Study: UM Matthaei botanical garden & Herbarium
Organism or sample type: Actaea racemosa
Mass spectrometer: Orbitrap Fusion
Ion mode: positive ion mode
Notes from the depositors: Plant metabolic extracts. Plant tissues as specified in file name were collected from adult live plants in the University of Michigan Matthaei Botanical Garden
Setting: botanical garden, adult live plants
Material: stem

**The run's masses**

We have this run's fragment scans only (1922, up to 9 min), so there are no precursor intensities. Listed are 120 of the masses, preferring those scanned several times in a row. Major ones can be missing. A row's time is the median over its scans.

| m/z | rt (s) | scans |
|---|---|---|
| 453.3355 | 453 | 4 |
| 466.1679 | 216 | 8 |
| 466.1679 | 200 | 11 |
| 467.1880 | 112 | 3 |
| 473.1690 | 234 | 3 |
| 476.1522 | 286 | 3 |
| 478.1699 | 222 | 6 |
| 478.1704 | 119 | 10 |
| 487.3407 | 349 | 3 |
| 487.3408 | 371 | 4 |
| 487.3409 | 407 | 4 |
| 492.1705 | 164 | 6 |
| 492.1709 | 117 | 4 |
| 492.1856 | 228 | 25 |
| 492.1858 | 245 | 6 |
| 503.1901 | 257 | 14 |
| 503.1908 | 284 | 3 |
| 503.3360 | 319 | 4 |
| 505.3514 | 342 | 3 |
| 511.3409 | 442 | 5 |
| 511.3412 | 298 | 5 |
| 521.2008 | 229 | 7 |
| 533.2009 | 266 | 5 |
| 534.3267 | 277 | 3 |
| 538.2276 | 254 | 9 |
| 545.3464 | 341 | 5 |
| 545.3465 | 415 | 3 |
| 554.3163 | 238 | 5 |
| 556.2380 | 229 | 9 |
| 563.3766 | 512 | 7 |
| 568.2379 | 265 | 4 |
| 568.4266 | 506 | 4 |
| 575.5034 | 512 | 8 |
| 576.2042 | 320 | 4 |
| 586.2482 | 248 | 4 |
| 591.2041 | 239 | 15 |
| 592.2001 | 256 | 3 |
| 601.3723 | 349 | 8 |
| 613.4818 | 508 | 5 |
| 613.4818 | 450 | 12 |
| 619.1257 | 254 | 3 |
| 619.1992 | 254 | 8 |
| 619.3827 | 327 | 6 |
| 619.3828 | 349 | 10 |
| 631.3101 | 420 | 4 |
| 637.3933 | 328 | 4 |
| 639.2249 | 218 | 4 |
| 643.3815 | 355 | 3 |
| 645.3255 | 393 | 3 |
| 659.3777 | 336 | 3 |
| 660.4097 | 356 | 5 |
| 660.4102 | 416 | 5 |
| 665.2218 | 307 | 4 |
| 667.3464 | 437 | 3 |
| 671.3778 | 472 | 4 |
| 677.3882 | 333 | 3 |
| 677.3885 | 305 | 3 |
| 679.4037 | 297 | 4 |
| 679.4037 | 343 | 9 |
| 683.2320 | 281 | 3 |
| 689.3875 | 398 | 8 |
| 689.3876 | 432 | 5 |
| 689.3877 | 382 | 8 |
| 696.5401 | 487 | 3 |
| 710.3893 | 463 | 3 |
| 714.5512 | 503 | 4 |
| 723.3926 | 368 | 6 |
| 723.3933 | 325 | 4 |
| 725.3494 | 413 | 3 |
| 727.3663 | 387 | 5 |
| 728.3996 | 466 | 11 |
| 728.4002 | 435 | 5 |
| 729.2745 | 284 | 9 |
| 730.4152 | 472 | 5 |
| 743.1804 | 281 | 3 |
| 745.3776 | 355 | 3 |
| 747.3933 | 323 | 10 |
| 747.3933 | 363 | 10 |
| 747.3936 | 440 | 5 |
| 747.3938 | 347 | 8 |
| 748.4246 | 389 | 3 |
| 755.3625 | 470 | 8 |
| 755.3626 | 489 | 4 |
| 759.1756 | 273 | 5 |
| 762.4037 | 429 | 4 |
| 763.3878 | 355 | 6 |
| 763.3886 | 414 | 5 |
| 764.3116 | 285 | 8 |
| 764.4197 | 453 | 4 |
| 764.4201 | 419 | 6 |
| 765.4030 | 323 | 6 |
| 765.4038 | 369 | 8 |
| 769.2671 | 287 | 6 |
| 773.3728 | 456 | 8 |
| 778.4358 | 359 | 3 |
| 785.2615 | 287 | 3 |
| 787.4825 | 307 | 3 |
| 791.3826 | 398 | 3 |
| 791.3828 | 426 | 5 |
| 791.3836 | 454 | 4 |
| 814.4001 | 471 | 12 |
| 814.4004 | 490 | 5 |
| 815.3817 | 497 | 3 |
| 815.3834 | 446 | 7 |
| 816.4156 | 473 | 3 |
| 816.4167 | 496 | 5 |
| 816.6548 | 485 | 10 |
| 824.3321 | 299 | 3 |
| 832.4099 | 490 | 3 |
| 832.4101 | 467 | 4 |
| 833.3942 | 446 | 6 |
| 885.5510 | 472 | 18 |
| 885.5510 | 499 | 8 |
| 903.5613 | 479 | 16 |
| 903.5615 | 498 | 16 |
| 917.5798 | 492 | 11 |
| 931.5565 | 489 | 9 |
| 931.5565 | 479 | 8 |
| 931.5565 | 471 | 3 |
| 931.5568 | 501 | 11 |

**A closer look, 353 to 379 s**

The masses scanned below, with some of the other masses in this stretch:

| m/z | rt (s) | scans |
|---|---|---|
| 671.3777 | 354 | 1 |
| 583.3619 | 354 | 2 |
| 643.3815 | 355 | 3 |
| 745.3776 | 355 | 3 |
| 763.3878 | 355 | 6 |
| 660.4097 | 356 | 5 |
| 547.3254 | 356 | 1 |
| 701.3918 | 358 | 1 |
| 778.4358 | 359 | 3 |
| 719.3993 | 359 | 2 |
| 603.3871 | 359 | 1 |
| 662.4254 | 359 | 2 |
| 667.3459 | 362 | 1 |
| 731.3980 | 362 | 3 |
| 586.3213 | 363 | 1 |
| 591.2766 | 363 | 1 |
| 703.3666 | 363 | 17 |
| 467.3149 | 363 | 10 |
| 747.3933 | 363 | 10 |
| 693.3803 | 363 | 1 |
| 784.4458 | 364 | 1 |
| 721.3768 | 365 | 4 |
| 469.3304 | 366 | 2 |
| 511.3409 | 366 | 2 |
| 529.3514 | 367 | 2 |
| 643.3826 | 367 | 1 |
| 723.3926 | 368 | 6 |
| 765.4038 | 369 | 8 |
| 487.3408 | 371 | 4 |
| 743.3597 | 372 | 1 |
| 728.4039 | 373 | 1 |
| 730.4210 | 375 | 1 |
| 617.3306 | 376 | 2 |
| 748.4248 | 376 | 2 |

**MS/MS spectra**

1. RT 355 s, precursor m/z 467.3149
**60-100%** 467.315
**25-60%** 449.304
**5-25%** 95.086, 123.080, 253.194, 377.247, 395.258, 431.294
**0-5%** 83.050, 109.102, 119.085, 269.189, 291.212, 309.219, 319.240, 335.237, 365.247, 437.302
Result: The ion is C30H43O4+.
Annotated peaks: 467.315: C30H43O4+ (precursor) | 449.304: C30H41O3+ (H2O lost) | 431.294: C30H39O2+ (2 H2O lost) | 395.258: C26H35O3+ (C4H8O lost) | 377.247: C26H33O2+ (C4H10O2 lost) | 365.247: C25H33O2+ (C5H10O2 lost) | 335.237: C24H31O+ (C6H12O3 lost) | 291.212: C22H27+ (C8H16O4 lost) | 269.189: C19H25O+ (C11H18O3 lost) | 253.194: C19H25+ | 123.080: C8H11O+ | 119.085: C9H11+ | 109.102: C8H13+ | 95.086: C7H11+ | 83.050: C5H7O+

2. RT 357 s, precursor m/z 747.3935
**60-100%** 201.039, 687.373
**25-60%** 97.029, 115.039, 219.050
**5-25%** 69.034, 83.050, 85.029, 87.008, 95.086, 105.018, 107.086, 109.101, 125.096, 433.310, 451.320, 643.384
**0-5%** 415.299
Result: C40H59O13+; most likely C40H58O13 as [M+H]+. No structure assigned.
Annotated peaks: 687.373: C38H55O11+ (C2H4O2 lost) | 643.384: C37H55O9+ (C3H4O4 lost) | 451.320: C30H43O3+ | 433.310: C30H41O2+ | 415.299: C30H39O+ | 219.050: C8H11O7+ | 201.039: C8H9O6+ | 115.039: C5H7O3+ | 109.101: C8H13+ | 107.086: C8H11+ | 105.018: C3H5O4+ | 97.029: C5H5O2+ | 95.086: C7H11+ | 87.008: C3H3O3+ | 85.029: C4H5O2+ | 83.050: C5H7O+ | 69.034: C4H5O+

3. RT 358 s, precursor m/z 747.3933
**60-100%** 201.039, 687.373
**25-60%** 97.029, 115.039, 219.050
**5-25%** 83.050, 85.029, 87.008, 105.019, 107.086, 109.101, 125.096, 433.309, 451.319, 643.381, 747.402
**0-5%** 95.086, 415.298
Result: C40H59O13+; most likely C40H58O13 as [M+H]+. No structure assigned. Class: Steroids and steroid derivatives.
Annotated peaks: 747.402: C40H59O13+ (precursor) | 687.373: C38H55O11+ (C2H4O2 lost) | 643.381: C37H55O9+ (C3H4O4 lost) | 451.319: C30H43O3+ | 433.309: C30H41O2+ | 415.298: C30H39O+ | 219.050: C8H11O7+ | 201.039: C8H9O6+ | 115.039: C5H7O3+ | 109.101: C8H13+ | 107.086: C8H11+ | 105.019: C3H5O4+ | 97.029: C5H5O2+ | 95.086: C7H11+ | 87.008: C3H3O3+ | 85.029: C4H5O2+ | 83.050: C5H7O+

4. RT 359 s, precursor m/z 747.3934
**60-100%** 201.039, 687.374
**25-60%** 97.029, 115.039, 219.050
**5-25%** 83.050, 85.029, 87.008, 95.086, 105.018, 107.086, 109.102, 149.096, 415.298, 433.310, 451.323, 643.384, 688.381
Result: C40H59O13+; most likely C40H58O13 as [M+H]+. No structure assigned.
Annotated peaks: 687.374: C38H55O11+ (C2H4O2 lost) | 643.384: C37H55O9+ (C3H4O4 lost) | 451.323: C30H43O3+ | 433.310: C30H41O2+ | 415.298: C30H39O+ | 219.050: C8H11O7+ | 201.039: C8H9O6+ | 149.096: C10H13O+ | 115.039: C5H7O3+ | 109.102: C8H13+ | 107.086: C8H11+ | 105.018: C3H5O4+ | 97.029: C5H5O2+ | 95.086: C7H11+ | 87.008: C3H3O3+ | 85.029: C4H5O2+ | 83.050: C5H7O+

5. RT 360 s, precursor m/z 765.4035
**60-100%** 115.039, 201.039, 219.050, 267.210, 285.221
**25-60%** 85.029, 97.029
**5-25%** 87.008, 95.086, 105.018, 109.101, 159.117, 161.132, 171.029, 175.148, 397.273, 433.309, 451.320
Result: C40H61O14+; most likely C40H60O14 as [M+H]+. No structure assigned.
Annotated peaks: 451.320: C30H43O3+ | 433.309: C30H41O2+ | 397.273: C26H37O3+ | 285.221: C20H29O+ | 267.210: C20H27+ | 219.050: C8H11O7+ | 201.039: C8H9O6+ | 175.148: C13H19+ | 171.029: C7H7O5+ | 161.132: C12H17+ | 159.117: C12H15+ | 115.039: C5H7O3+ | 109.101: C8H13+ | 105.018: C3H5O4+ | 97.029: C5H5O2+ | 95.086: C7H11+ | 87.008: C3H3O3+ | 85.029: C4H5O2+

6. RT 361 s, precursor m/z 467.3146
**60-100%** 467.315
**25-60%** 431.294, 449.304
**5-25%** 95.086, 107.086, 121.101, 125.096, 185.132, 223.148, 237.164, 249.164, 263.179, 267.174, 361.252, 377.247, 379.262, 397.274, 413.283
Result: The ion is C30H43O4+.
Annotated peaks: 467.315: C30H43O4+ (precursor) | 449.304: C30H41O3+ (H2O lost) | 431.294: C30H39O2+ (2 H2O lost) | 413.283: C30H37O+ (3 H2O lost) | 397.274: C26H37O3+ (C4H6O lost) | 379.262: C26H35O2+ (C4H8O2 lost) | 377.247: C26H33O2+ (C4H10O2 lost) | 361.252: C26H33O+ (C4H10O3 lost) | 267.174: C19H23O+ | 263.179: C20H23+ | 249.164: C19H21+ | 237.164: C18H21+ | 223.148: C17H19+ | 185.132: C14H17+ | 107.086: C8H11+ | 95.086: C7H11+

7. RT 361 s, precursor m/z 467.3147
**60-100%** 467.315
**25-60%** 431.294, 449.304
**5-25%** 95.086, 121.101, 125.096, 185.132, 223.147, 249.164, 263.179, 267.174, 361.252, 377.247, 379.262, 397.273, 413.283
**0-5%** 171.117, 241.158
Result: The ion is C30H43O4+.
Annotated peaks: 467.315: C30H43O4+ (precursor) | 449.304: C30H41O3+ (H2O lost) | 431.294: C30H39O2+ (2 H2O lost) | 413.283: C30H37O+ (3 H2O lost) | 397.273: C26H37O3+ (C4H6O lost) | 379.262: C26H35O2+ (C4H8O2 lost) | 377.247: C26H33O2+ (C4H10O2 lost) | 361.252: C26H33O+ (C4H10O3 lost) | 267.174: C19H23O+ | 263.179: C20H23+ | 249.164: C19H21+ | 241.158: C17H21O+ | 223.147: C17H19+ | 185.132: C14H17+ | 171.117: C13H15+ | 95.086: C7H11+

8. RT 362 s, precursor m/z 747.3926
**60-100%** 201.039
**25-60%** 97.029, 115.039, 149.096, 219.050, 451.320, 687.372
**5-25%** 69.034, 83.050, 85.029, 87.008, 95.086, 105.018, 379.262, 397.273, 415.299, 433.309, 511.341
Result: C40H59O13+; most likely C40H58O13 as [M+H]+. No structure assigned.
Annotated peaks: 687.372: C38H55O11+ (C2H4O2 lost) | 511.341: C32H47O5+ | 451.320: C30H43O3+ | 433.309: C30H41O2+ | 415.299: C30H39O+ | 397.273: C26H37O3+ | 379.262: C26H35O2+ | 219.050: C8H11O7+ | 201.039: C8H9O6+ | 149.096: C10H13O+ | 115.039: C5H7O3+ | 105.018: C3H5O4+ | 97.029: C5H5O2+ | 95.086: C7H11+ | 87.008: C3H3O3+ | 85.029: C4H5O2+ | 83.050: C5H7O+ | 69.034: C4H5O+

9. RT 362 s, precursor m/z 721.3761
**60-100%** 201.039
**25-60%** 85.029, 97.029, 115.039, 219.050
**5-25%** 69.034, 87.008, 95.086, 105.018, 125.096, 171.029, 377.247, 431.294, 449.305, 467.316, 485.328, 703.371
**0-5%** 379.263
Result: Best ion formula, uncertain: C38H57O13+.
Annotated peaks: 703.371: C38H55O12+ (H2O lost) | 485.328: C30H45O5+ | 467.316: C30H43O4+ | 449.305: C30H41O3+ | 431.294: C30H39O2+ | 379.263: C26H35O2+ | 377.247: C26H33O2+ | 219.050: C8H11O7+ | 201.039: C8H9O6+ | 171.029: C7H7O5+ | 115.039: C5H7O3+ | 105.018: C3H5O4+ | 97.029: C5H5O2+ | 95.086: C7H11+ | 87.008: C3H3O3+ | 85.029: C4H5O2+ | 69.034: C4H5O+

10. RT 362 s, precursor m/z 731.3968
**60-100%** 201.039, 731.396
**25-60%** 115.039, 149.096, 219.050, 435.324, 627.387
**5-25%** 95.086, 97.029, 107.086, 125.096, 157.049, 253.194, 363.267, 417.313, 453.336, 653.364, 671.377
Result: Neutral losses: C2H4O2 to 671.377. Fragments with one fitting formula: 115.039 C5H7O3+, 107.086 C8H11+, 97.029 C5H5O2+, 95.086 C7H11+. Tentative formulas, best first: C33H64O15P+ 0.27; C35H59N2O14+ 0.12.

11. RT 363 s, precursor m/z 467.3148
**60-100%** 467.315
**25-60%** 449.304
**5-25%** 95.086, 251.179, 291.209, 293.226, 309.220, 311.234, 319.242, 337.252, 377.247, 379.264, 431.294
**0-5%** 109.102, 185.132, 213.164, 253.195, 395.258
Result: The ion is C30H43O4+.
Annotated peaks: 467.315: C30H43O4+ (precursor) | 449.304: C30H41O3+ (H2O lost) | 431.294: C30H39O2+ (2 H2O lost) | 395.258: C26H35O3+ (C4H8O lost) | 379.264: C26H35O2+ (C4H8O2 lost) | 377.247: C26H33O2+ (C4H10O2 lost) | 337.252: C24H33O+ (C6H10O3 lost) | 319.242: C24H31+ (C6H12O4 lost) | 309.220: C22H29O+ (C8H14O3 lost) | 293.226: C22H29+ (C8H14O4 lost) | 253.195: C19H25+ | 251.179: C19H23+ | 213.164: C16H21+ | 185.132: C14H17+ | 109.102: C8H13+ | 95.086: C7H11+

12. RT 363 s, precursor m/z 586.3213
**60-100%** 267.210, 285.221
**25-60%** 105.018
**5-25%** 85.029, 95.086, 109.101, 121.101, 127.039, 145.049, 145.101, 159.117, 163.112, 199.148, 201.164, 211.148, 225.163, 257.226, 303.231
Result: C29H48NO11+; most likely C29H44O11 as [M+NH4]+. No structure assigned.
Annotated peaks: 303.231: C20H31O2+ | 285.221: C20H29O+ | 267.210: C20H27+ | 257.226: C19H29+ | 225.163: C17H21+ | 211.148: C16H19+ | 201.164: C15H21+ | 199.148: C15H19+ | 163.112: C11H15O+ | 159.117: C12H15+ | 145.101: C11H13+ | 145.049: C6H9O4+ | 127.039: C6H7O3+ | 109.101: C8H13+ | 105.018: C3H5O4+ | 95.086: C7H11+ | 85.029: C4H5O2+

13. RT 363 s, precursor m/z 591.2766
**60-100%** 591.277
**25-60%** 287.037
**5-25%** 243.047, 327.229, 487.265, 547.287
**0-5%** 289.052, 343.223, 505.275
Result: Appears at about the same time as scan 12, and together they fit one molecule, C29H44O11, as [M+NH4]+ there and [M+Na]+ here. So this ion is probably C29H44NaO11+.
Annotated peaks: 591.277: C29H44NaO11+ (precursor) | 547.287: C28H44NaO9+ (CO2 lost) | 487.265: C26H40NaO7+ (C3H4O4 lost) | 343.223: C20H32NaO3+ | 327.229: C20H32NaO2+ | 289.052: C9H14NaO9+ | 287.037: C9H12NaO9+ | 243.047: C8H12NaO7+

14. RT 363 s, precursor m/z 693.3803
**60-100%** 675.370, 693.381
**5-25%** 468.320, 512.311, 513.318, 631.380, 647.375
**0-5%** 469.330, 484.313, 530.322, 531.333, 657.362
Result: C35H58NaO12+; most likely C35H58O12 as [M+Na]+. No structure assigned.
Annotated peaks: 693.381: C35H58NaO12+ (precursor) | 675.370: C35H56NaO11+ (H2O lost) | 647.375: C34H56NaO10+ (CH2O2 lost) | 631.380: C34H56NaO9+ (CH2O3 lost) | 531.333: C31H47O7+ | 513.318: C29H46NaO6+ (C6H12O6 lost) | 512.311: C29H45NaO6+• | 468.320: C28H45NaO4+•

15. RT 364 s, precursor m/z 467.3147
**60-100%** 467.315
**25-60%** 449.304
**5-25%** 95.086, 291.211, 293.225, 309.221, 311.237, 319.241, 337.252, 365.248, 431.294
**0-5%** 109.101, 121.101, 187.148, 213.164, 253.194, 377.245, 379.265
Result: The ion is C30H43O4+.
Annotated peaks: 467.315: C30H43O4+ (precursor) | 449.304: C30H41O3+ (H2O lost) | 431.294: C30H39O2+ (2 H2O lost) | 379.265: C26H35O2+ (C4H8O2 lost) | 365.248: C25H33O2+ (C5H10O2 lost) | 337.252: C24H33O+ (C6H10O3 lost) | 319.241: C24H31+ (C6H12O4 lost) | 311.237: C22H31O+ (C8H12O3 lost) | 309.221: C22H29O+ (C8H14O3 lost) | 293.225: C22H29+ (C8H14O4 lost) | 291.211: C22H27+ (C8H16O4 lost) | 253.194: C19H25+ | 213.164: C16H21+ | 187.148: C14H19+ | 109.101: C8H13+ | 95.086: C7H11+

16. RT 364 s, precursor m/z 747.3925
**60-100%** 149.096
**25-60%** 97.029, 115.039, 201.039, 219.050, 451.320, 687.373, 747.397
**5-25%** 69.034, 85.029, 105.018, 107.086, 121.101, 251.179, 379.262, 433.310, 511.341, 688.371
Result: C40H59O13+; most likely C40H58O13 as [M+H]+. No structure assigned. Class: Steroids and steroid derivatives.
Annotated peaks: 747.397: C40H59O13+ (precursor) | 687.373: C38H55O11+ (C2H4O2 lost) | 511.341: C32H47O5+ | 451.320: C30H43O3+ | 433.310: C30H41O2+ | 379.262: C26H35O2+ | 251.179: C19H23+ | 219.050: C8H11O7+ | 201.039: C8H9O6+ | 149.096: C10H13O+ | 115.039: C5H7O3+ | 107.086: C8H11+ | 105.018: C3H5O4+ | 97.029: C5H5O2+ | 85.029: C4H5O2+ | 69.034: C4H5O+

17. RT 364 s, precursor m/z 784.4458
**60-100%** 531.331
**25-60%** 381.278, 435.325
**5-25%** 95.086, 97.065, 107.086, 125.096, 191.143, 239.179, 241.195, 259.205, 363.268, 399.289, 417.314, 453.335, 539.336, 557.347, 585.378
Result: Best ion formula, uncertain: C40H66NO14+. A better scan would help confirm this.
Annotated peaks: 585.378: C35H53O7+ (C5H13NO7 lost) | 557.347: C33H49O7+ | 531.331: C31H47O7+ | 453.335: C30H45O3+ | 435.325: C30H43O2+ | 417.314: C30H41O+ | 399.289: C26H39O3+ | 381.278: C26H37O2+ | 363.268: C26H35O+ | 259.205: C18H27O+ | 241.195: C18H25+ | 239.179: C18H23+ | 191.143: C13H19O+ | 107.086: C8H11+ | 97.065: C6H9O+ | 95.086: C7H11+

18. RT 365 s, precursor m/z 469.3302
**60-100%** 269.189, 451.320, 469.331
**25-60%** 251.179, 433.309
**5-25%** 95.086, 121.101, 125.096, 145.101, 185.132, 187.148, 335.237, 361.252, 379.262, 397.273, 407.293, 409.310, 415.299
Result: The ion is C30H45O4+.
Annotated peaks: 469.331: C30H45O4+ (precursor) | 451.320: C30H43O3+ (H2O lost) | 433.309: C30H41O2+ (2 H2O lost) | 415.299: C30H39O+ (3 H2O lost) | 409.310: C28H41O2+ (C2H4O2 lost) | 407.293: C28H39O2+ (C2H6O2 lost) | 397.273: C26H37O3+ (C4H8O lost) | 379.262: C26H35O2+ (C4H10O2 lost) | 335.237: C24H31O+ (C6H14O3 lost) | 269.189: C19H25O+ | 251.179: C19H23+ | 187.148: C14H19+ | 185.132: C14H17+ | 145.101: C11H13+ | 95.086: C7H11+

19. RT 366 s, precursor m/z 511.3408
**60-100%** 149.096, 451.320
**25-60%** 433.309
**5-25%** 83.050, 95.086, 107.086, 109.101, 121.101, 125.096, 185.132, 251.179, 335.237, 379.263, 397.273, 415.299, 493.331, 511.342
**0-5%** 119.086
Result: The ion is C32H47O5+. Another ion of the same compound would help confirm this.
Annotated peaks: 511.342: C32H47O5+ (precursor) | 493.331: C32H45O4+ (H2O lost) | 451.320: C30H43O3+ (C2H4O2 lost) | 433.309: C30H41O2+ (C2H6O3 lost) | 415.299: C30H39O+ | 397.273: C26H37O3+ (C6H10O2 lost) | 379.263: C26H35O2+ (C6H12O3 lost) | 335.237: C24H31O+ (C8H16O4 lost) | 251.179: C19H23+ | 185.132: C14H17+ | 149.096: C10H13O+ | 119.086: C9H11+ | 109.101: C8H13+ | 107.086: C8H11+ | 95.086: C7H11+ | 83.050: C5H7O+

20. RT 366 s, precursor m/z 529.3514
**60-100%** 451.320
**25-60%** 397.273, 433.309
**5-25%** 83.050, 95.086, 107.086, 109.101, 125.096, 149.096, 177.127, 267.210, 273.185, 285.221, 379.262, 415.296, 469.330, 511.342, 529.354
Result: The ion is C32H49O6+.
Annotated peaks: 529.354: C32H49O6+ (precursor) | 511.342: C32H47O5+ (H2O lost) | 469.330: C30H45O4+ (C2H4O2 lost) | 451.320: C30H43O3+ (C2H6O3 lost) | 433.309: C30H41O2+ | 397.273: C26H37O3+ (C6H12O3 lost) | 379.262: C26H35O2+ (C6H14O4 lost) | 285.221: C20H29O+ | 273.185: C18H25O2+ | 267.210: C20H27+ | 177.127: C12H17O+ | 149.096: C10H13O+ | 109.101: C8H13+ | 107.086: C8H11+ | 95.086: C7H11+ | 83.050: C5H7O+

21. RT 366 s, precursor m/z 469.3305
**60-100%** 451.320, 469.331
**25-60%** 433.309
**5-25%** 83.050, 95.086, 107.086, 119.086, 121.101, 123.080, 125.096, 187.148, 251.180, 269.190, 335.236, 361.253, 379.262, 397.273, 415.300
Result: The ion is C30H45O4+. Class: Steroids and steroid derivatives.
Annotated peaks: 469.331: C30H45O4+ (precursor) | 451.320: C30H43O3+ (H2O lost) | 433.309: C30H41O2+ (2 H2O lost) | 415.300: C30H39O+ (3 H2O lost) | 397.273: C26H37O3+ (C4H8O lost) | 379.262: C26H35O2+ (C4H10O2 lost) | 335.236: C24H31O+ (C6H14O3 lost) | 269.190: C19H25O+ | 251.180: C19H23+ | 187.148: C14H19+ | 123.080: C8H11O+ | 119.086: C9H11+ | 107.086: C8H11+ | 95.086: C7H11+ | 83.050: C5H7O+

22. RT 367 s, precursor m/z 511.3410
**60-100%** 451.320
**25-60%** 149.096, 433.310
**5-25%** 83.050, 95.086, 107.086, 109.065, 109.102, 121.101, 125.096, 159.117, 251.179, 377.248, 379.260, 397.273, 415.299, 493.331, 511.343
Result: The ion is C32H47O5+. Another ion of the same compound would help confirm this.
Annotated peaks: 511.343: C32H47O5+ (precursor) | 493.331: C32H45O4+ (H2O lost) | 451.320: C30H43O3+ (C2H4O2 lost) | 433.310: C30H41O2+ (C2H6O3 lost) | 415.299: C30H39O+ | 397.273: C26H37O3+ (C6H10O2 lost) | 377.248: C26H33O2+ (C6H14O3 lost) | 251.179: C19H23+ | 159.117: C12H15+ | 149.096: C10H13O+ | 109.102: C8H13+ | 109.065: C7H9O+ | 107.086: C8H11+ | 95.086: C7H11+ | 83.050: C5H7O+

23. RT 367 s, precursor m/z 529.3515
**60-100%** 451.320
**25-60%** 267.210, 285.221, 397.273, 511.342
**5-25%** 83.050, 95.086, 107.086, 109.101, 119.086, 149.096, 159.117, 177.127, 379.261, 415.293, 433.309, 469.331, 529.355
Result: The ion is C32H49O6+.
Annotated peaks: 529.355: C32H49O6+ (precursor) | 511.342: C32H47O5+ (H2O lost) | 469.331: C30H45O4+ (C2H4O2 lost) | 451.320: C30H43O3+ (C2H6O3 lost) | 433.309: C30H41O2+ | 397.273: C26H37O3+ (C6H12O3 lost) | 285.221: C20H29O+ | 267.210: C20H27+ | 177.127: C12H17O+ | 159.117: C12H15+ | 149.096: C10H13O+ | 119.086: C9H11+ | 109.101: C8H13+ | 107.086: C8H11+ | 95.086: C7H11+ | 83.050: C5H7O+

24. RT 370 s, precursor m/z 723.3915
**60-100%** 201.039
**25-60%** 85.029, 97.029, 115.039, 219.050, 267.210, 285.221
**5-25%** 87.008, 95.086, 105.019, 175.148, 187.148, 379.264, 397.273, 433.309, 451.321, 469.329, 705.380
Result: C38H59O13+; most likely C38H58O13 as [M+H]+. No structure assigned.
Annotated peaks: 469.329: C30H45O4+ | 451.321: C30H43O3+ | 433.309: C30H41O2+ | 397.273: C26H37O3+ | 379.264: C26H35O2+ | 285.221: C20H29O+ | 267.210: C20H27+ | 219.050: C8H11O7+ | 201.039: C8H9O6+ | 187.148: C14H19+ | 175.148: C13H19+ | 115.039: C5H7O3+ | 105.019: C3H5O4+ | 97.029: C5H5O2+ | 95.086: C7H11+ | 87.008: C3H3O3+ | 85.029: C4H5O2+

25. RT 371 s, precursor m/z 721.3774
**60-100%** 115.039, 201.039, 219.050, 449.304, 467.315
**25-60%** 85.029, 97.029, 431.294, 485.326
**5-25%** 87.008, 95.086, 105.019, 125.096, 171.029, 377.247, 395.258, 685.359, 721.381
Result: Best ion formula, uncertain: C38H57O13+.
Annotated peaks: 721.381: C38H57O13+ (precursor) | 685.359: C38H53O11+ (2 H2O lost) | 485.326: C30H45O5+ | 467.315: C30H43O4+ | 449.304: C30H41O3+ | 431.294: C30H39O2+ | 395.258: C26H35O3+ | 377.247: C26H33O2+ | 219.050: C8H11O7+ | 201.039: C8H9O6+ | 171.029: C7H7O5+ | 115.039: C5H7O3+ | 105.019: C3H5O4+ | 97.029: C5H5O2+ | 95.086: C7H11+ | 87.008: C3H3O3+ | 85.029: C4H5O2+

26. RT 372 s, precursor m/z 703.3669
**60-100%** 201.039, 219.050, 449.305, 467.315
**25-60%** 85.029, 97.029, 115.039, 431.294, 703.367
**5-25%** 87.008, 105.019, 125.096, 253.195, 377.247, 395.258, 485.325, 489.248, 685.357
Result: Best ion formula, uncertain: C36H56NaO12+. A better scan would help confirm this.
Annotated peaks: 703.367: C36H56NaO12+ (precursor) | 685.357: C36H54NaO11+ (H2O lost) | 431.294: C28H40NaO2+ | 253.195: C19H25+ | 219.050: C8H11O7+ | 201.039: C8H9O6+ | 115.039: C5H7O3+ | 105.019: C3H5O4+ | 97.029: C5H5O2+ | 87.008: C3H3O3+ | 85.029: C4H5O2+

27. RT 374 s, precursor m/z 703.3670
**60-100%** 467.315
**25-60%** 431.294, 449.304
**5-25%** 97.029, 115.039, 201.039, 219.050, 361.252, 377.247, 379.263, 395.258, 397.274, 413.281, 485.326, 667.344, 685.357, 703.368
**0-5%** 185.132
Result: Best ion formula, uncertain: C36H56NaO12+. A better scan would help confirm this.
Annotated peaks: 703.368: C36H56NaO12+ (precursor) | 685.357: C36H54NaO11+ (H2O lost) | 431.294: C28H40NaO2+ | 413.281: C28H38NaO+ | 219.050: C8H11O7+ | 201.039: C8H9O6+ | 185.132: C14H17+ | 115.039: C5H7O3+ | 97.029: C5H5O2+

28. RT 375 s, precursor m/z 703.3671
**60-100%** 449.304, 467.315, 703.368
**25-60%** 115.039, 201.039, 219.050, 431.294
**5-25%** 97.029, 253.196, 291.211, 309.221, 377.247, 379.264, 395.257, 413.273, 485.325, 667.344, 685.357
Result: Best ion formula, uncertain: C36H56NaO12+. A better scan would help confirm this.
Annotated peaks: 703.368: C36H56NaO12+ (precursor) | 685.357: C36H54NaO11+ (H2O lost) | 431.294: C28H40NaO2+ | 413.273: C19H41O9+ | 379.264: C26H35O2+ | 291.211: C22H27+ | 253.196: C19H25+ | 219.050: C8H11O7+ | 201.039: C8H9O6+ | 115.039: C5H7O3+ | 97.029: C5H5O2+

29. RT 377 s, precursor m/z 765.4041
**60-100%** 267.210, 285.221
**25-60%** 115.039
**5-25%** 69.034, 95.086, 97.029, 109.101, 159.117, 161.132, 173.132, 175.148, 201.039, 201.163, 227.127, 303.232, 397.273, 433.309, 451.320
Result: C40H61O14+; most likely C40H60O14 as [M+H]+. No structure assigned.
Annotated peaks: 451.320: C30H43O3+ | 433.309: C30H41O2+ | 397.273: C26H37O3+ | 303.232: C20H31O2+ | 285.221: C20H29O+ | 267.210: C20H27+ | 227.127: C12H19O4+ | 201.163: C15H21+ | 201.039: C8H9O6+ | 175.148: C13H19+ | 173.132: C13H17+ | 161.132: C12H17+ | 159.117: C12H15+ | 115.039: C5H7O3+ | 109.101: C8H13+ | 97.029: C5H5O2+ | 95.086: C7H11+ | 69.034: C4H5O+

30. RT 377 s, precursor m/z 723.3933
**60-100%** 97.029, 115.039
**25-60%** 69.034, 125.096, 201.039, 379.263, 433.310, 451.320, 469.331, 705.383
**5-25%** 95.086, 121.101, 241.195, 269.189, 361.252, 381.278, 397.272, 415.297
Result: C38H59O13+; most likely C38H58O13 as [M+H]+. No structure assigned. Class: Steroids and steroid derivatives.
Annotated peaks: 705.383: C38H57O12+ (H2O lost) | 469.331: C30H45O4+ | 451.320: C30H43O3+ | 433.310: C30H41O2+ | 397.272: C26H37O3+ | 381.278: C26H37O2+ | 379.263: C26H35O2+ | 361.252: C26H33O+ | 269.189: C19H25O+ | 241.195: C18H25+ | 201.039: C8H9O6+ | 115.039: C5H7O3+ | 97.029: C5H5O2+ | 95.086: C7H11+ | 69.034: C4H5O+

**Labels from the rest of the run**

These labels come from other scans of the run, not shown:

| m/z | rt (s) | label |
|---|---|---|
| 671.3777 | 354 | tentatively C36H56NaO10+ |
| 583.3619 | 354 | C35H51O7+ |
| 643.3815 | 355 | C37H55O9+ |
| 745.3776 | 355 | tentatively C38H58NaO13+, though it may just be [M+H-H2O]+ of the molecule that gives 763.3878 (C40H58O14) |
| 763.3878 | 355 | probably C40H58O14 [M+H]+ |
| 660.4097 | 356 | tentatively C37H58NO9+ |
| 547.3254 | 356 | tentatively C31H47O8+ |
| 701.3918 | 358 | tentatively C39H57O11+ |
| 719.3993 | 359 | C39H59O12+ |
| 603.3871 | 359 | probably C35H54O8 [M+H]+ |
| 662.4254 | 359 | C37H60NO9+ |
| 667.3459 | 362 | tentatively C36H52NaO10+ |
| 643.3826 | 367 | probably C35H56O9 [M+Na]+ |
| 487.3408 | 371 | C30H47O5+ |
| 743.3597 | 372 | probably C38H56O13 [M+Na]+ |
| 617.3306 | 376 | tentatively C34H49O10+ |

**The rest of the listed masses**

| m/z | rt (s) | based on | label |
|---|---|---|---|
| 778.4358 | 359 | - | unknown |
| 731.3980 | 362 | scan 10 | unknown |
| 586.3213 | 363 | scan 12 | probably C29H44O11 [M+NH4]+ |
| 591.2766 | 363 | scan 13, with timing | probably [M+Na]+ of the molecule that gives 586.3213 (C29H44O11) |
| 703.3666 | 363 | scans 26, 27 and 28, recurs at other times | tentatively C36H56NaO12+ (perhaps background, or a peak's tail) |
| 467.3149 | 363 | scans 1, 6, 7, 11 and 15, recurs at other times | C30H43O4+ (perhaps background, or a peak's tail) |
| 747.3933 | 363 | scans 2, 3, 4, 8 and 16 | probably C40H58O13 [M+H]+ |
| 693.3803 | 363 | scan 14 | probably C35H58O12 [M+Na]+ |
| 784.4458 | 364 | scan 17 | tentatively C40H66NO14+ |
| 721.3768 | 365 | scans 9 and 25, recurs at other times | tentatively C38H57O13+ (perhaps background, or a peak's tail) |
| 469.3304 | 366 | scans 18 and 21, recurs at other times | C30H45O4+ (perhaps background, or a peak's tail) |
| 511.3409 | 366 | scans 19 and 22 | probably C32H47O5+ |
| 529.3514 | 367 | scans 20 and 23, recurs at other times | C32H49O6+ (perhaps background, or a peak's tail) |
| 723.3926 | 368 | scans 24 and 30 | probably C38H58O13 [M+H]+ |
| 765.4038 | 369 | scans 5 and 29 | probably C40H60O14 [M+H]+ |
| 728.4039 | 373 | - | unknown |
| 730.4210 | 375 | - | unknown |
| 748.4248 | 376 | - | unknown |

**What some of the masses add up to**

- At 363 s, 2 masses probably come from one molecule, C29H44O11: 586.3213 [M+NH4]+ and 591.2766 [M+Na]+.